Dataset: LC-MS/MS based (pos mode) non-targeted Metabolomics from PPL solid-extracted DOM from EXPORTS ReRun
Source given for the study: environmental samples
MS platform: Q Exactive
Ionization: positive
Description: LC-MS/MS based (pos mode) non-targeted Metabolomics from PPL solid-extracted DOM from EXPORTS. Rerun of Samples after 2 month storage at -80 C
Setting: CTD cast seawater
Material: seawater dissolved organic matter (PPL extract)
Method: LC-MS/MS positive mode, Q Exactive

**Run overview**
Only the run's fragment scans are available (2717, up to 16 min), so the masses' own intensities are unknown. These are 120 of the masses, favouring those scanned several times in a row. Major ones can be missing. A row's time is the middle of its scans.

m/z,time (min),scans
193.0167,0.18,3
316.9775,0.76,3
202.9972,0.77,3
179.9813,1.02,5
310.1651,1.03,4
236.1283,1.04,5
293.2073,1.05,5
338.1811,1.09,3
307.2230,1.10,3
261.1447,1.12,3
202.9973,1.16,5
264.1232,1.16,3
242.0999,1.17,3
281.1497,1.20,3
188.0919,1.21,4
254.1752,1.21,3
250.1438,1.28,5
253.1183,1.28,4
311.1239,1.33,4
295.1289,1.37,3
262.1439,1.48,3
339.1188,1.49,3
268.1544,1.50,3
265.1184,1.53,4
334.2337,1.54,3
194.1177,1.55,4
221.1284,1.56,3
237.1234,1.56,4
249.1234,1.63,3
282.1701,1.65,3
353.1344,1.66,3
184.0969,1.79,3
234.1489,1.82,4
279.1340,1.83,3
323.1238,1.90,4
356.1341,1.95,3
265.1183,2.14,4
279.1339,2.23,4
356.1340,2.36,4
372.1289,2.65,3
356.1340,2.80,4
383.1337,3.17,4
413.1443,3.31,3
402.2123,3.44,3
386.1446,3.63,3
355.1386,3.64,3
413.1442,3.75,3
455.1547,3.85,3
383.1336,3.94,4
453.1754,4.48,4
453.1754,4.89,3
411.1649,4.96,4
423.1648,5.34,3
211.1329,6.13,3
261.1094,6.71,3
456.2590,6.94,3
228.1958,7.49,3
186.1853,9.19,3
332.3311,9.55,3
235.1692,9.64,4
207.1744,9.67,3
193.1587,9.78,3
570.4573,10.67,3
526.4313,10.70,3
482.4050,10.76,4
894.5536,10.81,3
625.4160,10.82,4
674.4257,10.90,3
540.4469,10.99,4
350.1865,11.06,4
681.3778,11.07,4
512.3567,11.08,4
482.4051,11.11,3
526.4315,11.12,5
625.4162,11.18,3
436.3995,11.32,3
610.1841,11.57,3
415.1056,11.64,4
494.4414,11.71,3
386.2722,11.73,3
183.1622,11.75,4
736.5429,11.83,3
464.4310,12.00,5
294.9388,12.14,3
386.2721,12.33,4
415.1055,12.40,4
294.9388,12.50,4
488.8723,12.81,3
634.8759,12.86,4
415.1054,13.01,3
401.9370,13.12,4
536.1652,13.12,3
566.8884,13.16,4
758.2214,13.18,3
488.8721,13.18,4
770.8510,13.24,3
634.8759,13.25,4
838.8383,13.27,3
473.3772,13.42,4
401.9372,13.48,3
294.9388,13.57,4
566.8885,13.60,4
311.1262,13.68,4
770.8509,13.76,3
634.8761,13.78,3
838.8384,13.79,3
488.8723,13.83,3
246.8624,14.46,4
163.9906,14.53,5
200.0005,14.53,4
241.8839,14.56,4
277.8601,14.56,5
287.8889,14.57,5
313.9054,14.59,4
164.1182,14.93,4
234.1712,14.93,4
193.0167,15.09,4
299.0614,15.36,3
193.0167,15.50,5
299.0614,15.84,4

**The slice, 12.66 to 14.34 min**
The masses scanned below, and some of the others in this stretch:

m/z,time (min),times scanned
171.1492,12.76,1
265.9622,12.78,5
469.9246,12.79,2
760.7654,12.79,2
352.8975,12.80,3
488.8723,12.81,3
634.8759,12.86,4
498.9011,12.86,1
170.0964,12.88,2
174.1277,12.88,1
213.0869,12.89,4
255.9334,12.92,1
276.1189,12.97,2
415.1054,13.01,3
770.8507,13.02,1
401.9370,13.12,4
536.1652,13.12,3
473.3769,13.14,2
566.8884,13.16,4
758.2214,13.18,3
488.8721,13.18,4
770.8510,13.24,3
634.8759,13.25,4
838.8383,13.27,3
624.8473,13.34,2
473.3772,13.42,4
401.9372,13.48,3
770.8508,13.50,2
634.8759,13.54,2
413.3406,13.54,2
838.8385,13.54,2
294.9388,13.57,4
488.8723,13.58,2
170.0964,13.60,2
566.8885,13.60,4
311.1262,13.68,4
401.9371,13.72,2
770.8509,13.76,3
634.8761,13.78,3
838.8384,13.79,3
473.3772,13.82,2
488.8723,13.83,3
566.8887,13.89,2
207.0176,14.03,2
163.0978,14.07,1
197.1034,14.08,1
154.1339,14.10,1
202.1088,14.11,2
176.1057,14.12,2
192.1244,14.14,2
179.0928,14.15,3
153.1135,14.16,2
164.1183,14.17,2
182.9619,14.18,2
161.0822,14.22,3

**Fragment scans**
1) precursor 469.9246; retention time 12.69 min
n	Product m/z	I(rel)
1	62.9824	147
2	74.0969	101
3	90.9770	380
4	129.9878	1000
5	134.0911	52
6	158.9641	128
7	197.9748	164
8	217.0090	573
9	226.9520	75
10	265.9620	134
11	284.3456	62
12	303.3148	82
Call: Reads as inorganic or metal-containing ion. Estimated probability 0.80.

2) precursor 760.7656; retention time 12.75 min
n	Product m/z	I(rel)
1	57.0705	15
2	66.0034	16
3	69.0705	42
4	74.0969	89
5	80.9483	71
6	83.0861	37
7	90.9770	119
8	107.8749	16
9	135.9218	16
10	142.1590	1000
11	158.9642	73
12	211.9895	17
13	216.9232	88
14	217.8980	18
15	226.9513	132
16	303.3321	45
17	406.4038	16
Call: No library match. No formula scored well. Small ions: 142.1590 C9H20N+, 74.0969 C4H12N+.

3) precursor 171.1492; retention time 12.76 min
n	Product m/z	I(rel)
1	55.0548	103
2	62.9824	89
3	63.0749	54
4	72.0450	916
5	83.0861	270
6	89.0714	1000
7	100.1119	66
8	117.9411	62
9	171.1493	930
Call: Ion C9H19N2O+, likely [M+H]+ of C9H18N2O; structure open. Estimated probability 0.89.
Assigned peaks: 55.0548 C4H7+; 72.0450 C3H6NO+; 83.0861 C6H11+; 89.0714 C3H9N2O+; 100.1119 C6H14N+; 171.1493 precursor
Possible structures for C9H18N2O [M+H]+ (probability): 3-Cyclohexyl-1,1-dimethylurea, CN(C)C(=O)NC1CCCCC1 19%; other 81%

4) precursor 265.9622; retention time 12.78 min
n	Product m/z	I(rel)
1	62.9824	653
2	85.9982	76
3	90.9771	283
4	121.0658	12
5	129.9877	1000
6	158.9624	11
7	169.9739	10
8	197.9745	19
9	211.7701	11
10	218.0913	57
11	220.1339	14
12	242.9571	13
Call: Reads as inorganic or metal-containing ion. Estimated probability 0.80.

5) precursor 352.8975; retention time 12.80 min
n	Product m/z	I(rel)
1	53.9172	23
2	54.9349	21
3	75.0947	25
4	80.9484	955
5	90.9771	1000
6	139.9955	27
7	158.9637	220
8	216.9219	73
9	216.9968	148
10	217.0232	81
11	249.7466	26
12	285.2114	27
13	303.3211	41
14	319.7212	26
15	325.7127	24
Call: Reads as inorganic or metal-containing ion. Estimated probability 0.80.

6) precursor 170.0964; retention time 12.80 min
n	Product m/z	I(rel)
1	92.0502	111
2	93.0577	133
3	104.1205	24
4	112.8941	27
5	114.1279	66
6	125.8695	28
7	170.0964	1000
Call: The ion is C12H12N+. Estimated probability 0.98. Class: Benzene and substituted derivatives. A better scan would help confirm this.
Assigned peaks: 92.0502 C6H6N+; 93.0577 C6H7N+•; 170.0964 precursor

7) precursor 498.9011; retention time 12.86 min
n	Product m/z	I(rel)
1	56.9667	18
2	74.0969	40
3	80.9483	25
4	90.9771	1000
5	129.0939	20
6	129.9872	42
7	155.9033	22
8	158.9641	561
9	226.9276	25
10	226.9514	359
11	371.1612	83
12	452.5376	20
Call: Reads as salt cluster ion. Estimated probability 0.96.

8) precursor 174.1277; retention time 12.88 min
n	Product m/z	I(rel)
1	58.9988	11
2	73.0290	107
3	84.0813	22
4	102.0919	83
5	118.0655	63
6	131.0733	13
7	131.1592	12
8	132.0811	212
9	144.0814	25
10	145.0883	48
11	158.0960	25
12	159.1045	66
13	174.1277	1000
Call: [M+H]+ of C12H15N, probably 2,2,4-Trimethyl-1,2-dihydroquinoline, CC1=CC(C)(C)Nc2ccccc21. Estimated probability 0.76. Class: Quinolines and derivatives.
Assigned peaks: 84.0813 C5H10N+; 118.0655 C8H8N+; 132.0811 C9H10N+; 144.0814 C10H10N+; 145.0883 C10H11N+•; 158.0960 C11H12N+; 159.1045 C11H13N+•; 174.1277 precursor
Possible structures for C12H15N [M+H]+ (probability): 2,2,4-Trimethyl-1,2-dihydroquinoline, CC1=CC(C)(C)Nc2ccccc21 76%; other 24%

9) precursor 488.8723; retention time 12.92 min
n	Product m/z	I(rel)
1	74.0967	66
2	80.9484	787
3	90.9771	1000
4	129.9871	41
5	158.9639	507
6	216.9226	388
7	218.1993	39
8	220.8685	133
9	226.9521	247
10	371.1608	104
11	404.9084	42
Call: Reads as inorganic or metal-containing ion. Estimated probability 0.80.

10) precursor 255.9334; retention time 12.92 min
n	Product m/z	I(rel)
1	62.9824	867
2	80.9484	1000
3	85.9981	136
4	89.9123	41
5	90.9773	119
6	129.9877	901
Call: Reads as inorganic or metal-containing ion. Estimated probability 0.80.

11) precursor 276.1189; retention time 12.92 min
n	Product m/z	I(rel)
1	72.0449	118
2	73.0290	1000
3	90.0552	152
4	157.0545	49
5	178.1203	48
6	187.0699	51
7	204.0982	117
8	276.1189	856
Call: The ion is C10H18N3O6+. Estimated probability 0.96.
Assigned peaks: 72.0449 C3H6NO+; 73.0290 C3H5O2+; 90.0552 C3H8NO2+; 204.0982 C7H14N3O4+; 276.1189 precursor

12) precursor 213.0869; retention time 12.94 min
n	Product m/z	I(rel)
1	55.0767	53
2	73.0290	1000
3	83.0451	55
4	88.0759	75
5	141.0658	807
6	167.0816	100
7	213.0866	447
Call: Ion C9H13N2O4+, likely [M+H]+ of C9H12N2O4; structure open. Estimated probability 0.84.
Assigned peaks: 73.0290 C3H5O2+; 88.0759 C4H10NO+; 141.0658 C6H9N2O2+; 167.0816 C8H11N2O2+; 213.0866 precursor
Possible structures for C9H12N2O4 [M+H]+ (probability): 3-[3-(2-carboxyethyl)imidazol-3-ium-1-yl]propanoic acid, O=C([O-])CC[n+]1ccn(CCC(=O)O)c1 15%; other 85%

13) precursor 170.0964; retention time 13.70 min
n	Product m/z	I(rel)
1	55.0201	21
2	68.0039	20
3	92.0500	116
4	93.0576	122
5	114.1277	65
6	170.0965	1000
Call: The ion is C12H12N+. Estimated probability 1.00. Class: Benzene and substituted derivatives.
Assigned peaks: 92.0500 C6H6N+; 93.0576 C6H7N+•; 170.0965 precursor

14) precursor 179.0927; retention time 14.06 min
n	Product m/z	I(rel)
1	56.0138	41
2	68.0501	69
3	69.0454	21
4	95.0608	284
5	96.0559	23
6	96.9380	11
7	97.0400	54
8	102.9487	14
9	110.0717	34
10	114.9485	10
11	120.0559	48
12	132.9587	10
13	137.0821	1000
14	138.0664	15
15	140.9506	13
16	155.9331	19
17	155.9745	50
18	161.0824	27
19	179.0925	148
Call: The ion is C8H11N4O+. Estimated probability 1.00.
Assigned peaks: 56.0138 C2H2NO+; 68.0501 C4H6N+; 95.0608 C5H7N2+; 97.0400 C4H5N2O+; 120.0559 C6H6N3+; 137.0821 C6H9N4+; 179.0925 precursor

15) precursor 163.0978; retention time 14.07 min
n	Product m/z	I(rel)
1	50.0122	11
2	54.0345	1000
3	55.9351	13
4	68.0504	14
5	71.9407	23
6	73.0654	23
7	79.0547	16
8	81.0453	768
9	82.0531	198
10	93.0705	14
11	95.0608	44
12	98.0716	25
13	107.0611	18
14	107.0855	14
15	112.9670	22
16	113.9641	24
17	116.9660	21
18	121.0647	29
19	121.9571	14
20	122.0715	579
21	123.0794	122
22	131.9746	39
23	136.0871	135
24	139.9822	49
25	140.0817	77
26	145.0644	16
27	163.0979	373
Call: The ion is C8H11N4+. Estimated probability 1.00.
Assigned peaks: 54.0345 C3H4N+; 81.0453 C4H5N2+; 95.0608 C5H7N2+; 122.0715 C6H8N3+; 123.0794 C6H9N3+•; 136.0871 C7H10N3+; 163.0979 precursor

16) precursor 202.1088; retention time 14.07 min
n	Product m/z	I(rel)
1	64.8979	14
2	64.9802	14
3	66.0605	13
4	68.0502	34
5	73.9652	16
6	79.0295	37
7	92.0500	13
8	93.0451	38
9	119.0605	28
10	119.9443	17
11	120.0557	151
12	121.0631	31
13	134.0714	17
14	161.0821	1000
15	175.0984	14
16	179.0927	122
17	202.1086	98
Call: The ion is C10H12N5+. Estimated probability 0.99.
Assigned peaks: 120.0557 C6H6N3+; 161.0821 C8H9N4+; 202.1086 precursor

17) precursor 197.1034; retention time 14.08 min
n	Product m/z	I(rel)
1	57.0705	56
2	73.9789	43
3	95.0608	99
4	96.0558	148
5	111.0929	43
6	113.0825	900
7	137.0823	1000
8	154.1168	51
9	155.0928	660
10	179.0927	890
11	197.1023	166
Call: Ion C8H13N4O2+, likely [M+H]+ of C8H12N4O2; structure open. Estimated probability 0.99.
Assigned peaks: 57.0705 C4H9+; 95.0608 C5H7N2+; 96.0558 C4H6N3+; 111.0929 C6H11N2+; 113.0825 C4H9N4+; 137.0823 C6H9N4+; 155.0928 C6H11N4O+; 179.0927 C8H11N4O+; 197.1023 precursor

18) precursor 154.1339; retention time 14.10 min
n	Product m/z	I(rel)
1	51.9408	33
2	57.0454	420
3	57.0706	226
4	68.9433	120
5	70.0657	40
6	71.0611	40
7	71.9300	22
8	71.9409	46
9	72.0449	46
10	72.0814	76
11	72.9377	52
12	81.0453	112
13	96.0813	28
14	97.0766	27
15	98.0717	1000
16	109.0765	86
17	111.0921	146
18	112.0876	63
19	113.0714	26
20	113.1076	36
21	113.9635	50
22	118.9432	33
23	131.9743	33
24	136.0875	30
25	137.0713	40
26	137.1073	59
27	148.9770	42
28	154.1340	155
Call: The ion is C8H16N3+. Estimated probability 0.99.
Assigned peaks: 57.0454 C2H5N2+; 57.0706 C4H9+; 70.0657 C4H8N+; 72.0814 C4H10N+; 81.0453 C4H5N2+; 98.0717 C4H8N3+; 109.0765 C6H9N2+; 111.0921 C6H11N2+; 112.0876 C5H10N3+; 137.1073 C8H13N2+; 154.1340 precursor

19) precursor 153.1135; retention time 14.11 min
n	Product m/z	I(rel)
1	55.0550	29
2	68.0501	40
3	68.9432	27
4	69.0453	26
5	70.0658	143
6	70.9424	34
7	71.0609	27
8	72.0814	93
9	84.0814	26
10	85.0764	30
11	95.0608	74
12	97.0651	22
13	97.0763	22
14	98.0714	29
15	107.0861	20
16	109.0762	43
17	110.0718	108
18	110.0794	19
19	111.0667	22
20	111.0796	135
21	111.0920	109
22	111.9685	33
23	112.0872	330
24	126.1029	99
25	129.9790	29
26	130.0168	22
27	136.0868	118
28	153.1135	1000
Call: The ion is C7H13N4+. Estimated probability 0.99.
Assigned peaks: 55.0550 C4H7+; 68.0501 C4H6N+; 69.0453 C3H5N2+; 70.0658 C4H8N+; 71.0609 C3H7N2+; 72.0814 C4H10N+; 84.0814 C5H10N+; 85.0764 C4H9N2+; 95.0608 C5H7N2+; 97.0763 C5H9N2+; 98.0714 C4H8N3+; 109.0762 C6H9N2+; 110.0718 C5H8N3+; 111.0667 C4H7N4+; 111.0920 C6H11N2+; 112.0872 C5H10N3+; 126.1029 C6H12N3+; 136.0868 C7H10N3+; 153.1135 precursor

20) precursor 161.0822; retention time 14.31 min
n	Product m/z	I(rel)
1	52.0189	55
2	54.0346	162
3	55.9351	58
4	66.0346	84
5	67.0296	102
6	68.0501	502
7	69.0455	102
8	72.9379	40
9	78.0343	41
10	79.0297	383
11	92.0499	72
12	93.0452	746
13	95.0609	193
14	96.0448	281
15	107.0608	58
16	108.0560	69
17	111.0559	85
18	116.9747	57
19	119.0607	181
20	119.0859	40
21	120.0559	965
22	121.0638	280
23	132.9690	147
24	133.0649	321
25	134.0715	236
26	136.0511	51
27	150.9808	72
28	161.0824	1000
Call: The ion is C8H9N4+. Estimated probability 1.00.
Assigned peaks: 52.0189 C3H2N+; 54.0346 C3H4N+; 66.0346 C4H4N+; 67.0296 C3H3N2+; 68.0501 C4H6N+; 69.0455 C3H5N2+; 78.0343 C5H4N+; 79.0297 C4H3N2+; 92.0499 C6H6N+; 93.0452 C5H5N2+; 95.0609 C5H7N2+; 107.0608 C6H7N2+; 108.0560 C5H6N3+; 119.0607 C7H7N2+; 120.0559 C6H6N3+; 121.0638 C6H7N3+•; 134.0715 C7H8N3+; 161.0824 precursor

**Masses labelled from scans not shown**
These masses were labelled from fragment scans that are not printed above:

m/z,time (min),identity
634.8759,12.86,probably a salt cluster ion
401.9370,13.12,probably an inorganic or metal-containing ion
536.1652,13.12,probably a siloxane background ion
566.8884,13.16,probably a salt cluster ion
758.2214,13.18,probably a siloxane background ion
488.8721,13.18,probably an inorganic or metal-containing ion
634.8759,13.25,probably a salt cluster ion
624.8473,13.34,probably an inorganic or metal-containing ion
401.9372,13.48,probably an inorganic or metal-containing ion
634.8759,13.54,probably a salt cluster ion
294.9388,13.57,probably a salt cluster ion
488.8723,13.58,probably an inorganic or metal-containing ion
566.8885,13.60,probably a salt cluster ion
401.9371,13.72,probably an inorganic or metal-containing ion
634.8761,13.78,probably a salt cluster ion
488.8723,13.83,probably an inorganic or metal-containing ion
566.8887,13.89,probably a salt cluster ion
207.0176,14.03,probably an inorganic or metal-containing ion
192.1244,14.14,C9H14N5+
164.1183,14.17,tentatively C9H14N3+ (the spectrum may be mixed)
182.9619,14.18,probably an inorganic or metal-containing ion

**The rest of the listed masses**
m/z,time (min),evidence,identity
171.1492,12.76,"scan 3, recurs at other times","probably C9H18N2O [M+H]+ (perhaps background, or a peak's tail)"
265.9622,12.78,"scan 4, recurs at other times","probably an inorganic or metal-containing ion (perhaps background, or a peak's tail)"
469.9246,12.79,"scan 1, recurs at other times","probably an inorganic or metal-containing ion (perhaps background, or a peak's tail)"
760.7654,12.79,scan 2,unassigned
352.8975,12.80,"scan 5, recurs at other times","probably an inorganic or metal-containing ion (perhaps background, or a peak's tail)"
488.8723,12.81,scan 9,probably an inorganic or metal-containing ion
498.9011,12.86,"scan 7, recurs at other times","probably a salt cluster ion (perhaps background, or a peak's tail)"
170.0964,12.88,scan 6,probably C12H12N+
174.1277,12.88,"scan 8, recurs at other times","likely 2,2,4-Trimethyl-1,2-dihydroquinoline, C12H15N [M+H]+, usually a lab contaminant (perhaps background, or a peak's tail)"
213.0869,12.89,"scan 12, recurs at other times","probably C9H12N2O4 [M+H]+ (perhaps background, or a peak's tail)"
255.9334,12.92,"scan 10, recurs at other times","probably an inorganic or metal-containing ion (perhaps background, or a peak's tail)"
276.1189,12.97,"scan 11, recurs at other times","C10H18N3O6+ (perhaps background, or a peak's tail)"
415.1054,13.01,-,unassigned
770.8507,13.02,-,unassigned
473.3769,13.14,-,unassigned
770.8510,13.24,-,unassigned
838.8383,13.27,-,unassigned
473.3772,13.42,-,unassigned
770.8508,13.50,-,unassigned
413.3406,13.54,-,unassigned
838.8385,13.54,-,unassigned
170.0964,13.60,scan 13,C12H12N+
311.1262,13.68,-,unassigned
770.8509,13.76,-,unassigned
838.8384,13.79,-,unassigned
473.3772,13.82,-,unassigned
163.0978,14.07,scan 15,C8H11N4+
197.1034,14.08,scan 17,probably C8H12N4O2 [M+H]+
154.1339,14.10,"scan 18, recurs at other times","C8H16N3+ (perhaps background, or a peak's tail)"
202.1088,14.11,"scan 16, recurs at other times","C10H12N5+ (perhaps background, or a peak's tail)"
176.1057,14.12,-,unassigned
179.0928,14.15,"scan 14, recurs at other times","C8H11N4O+ (perhaps background, or a peak's tail)"
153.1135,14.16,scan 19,C7H13N4+
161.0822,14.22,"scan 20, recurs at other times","C8H9N4+ (perhaps background, or a peak's tail)"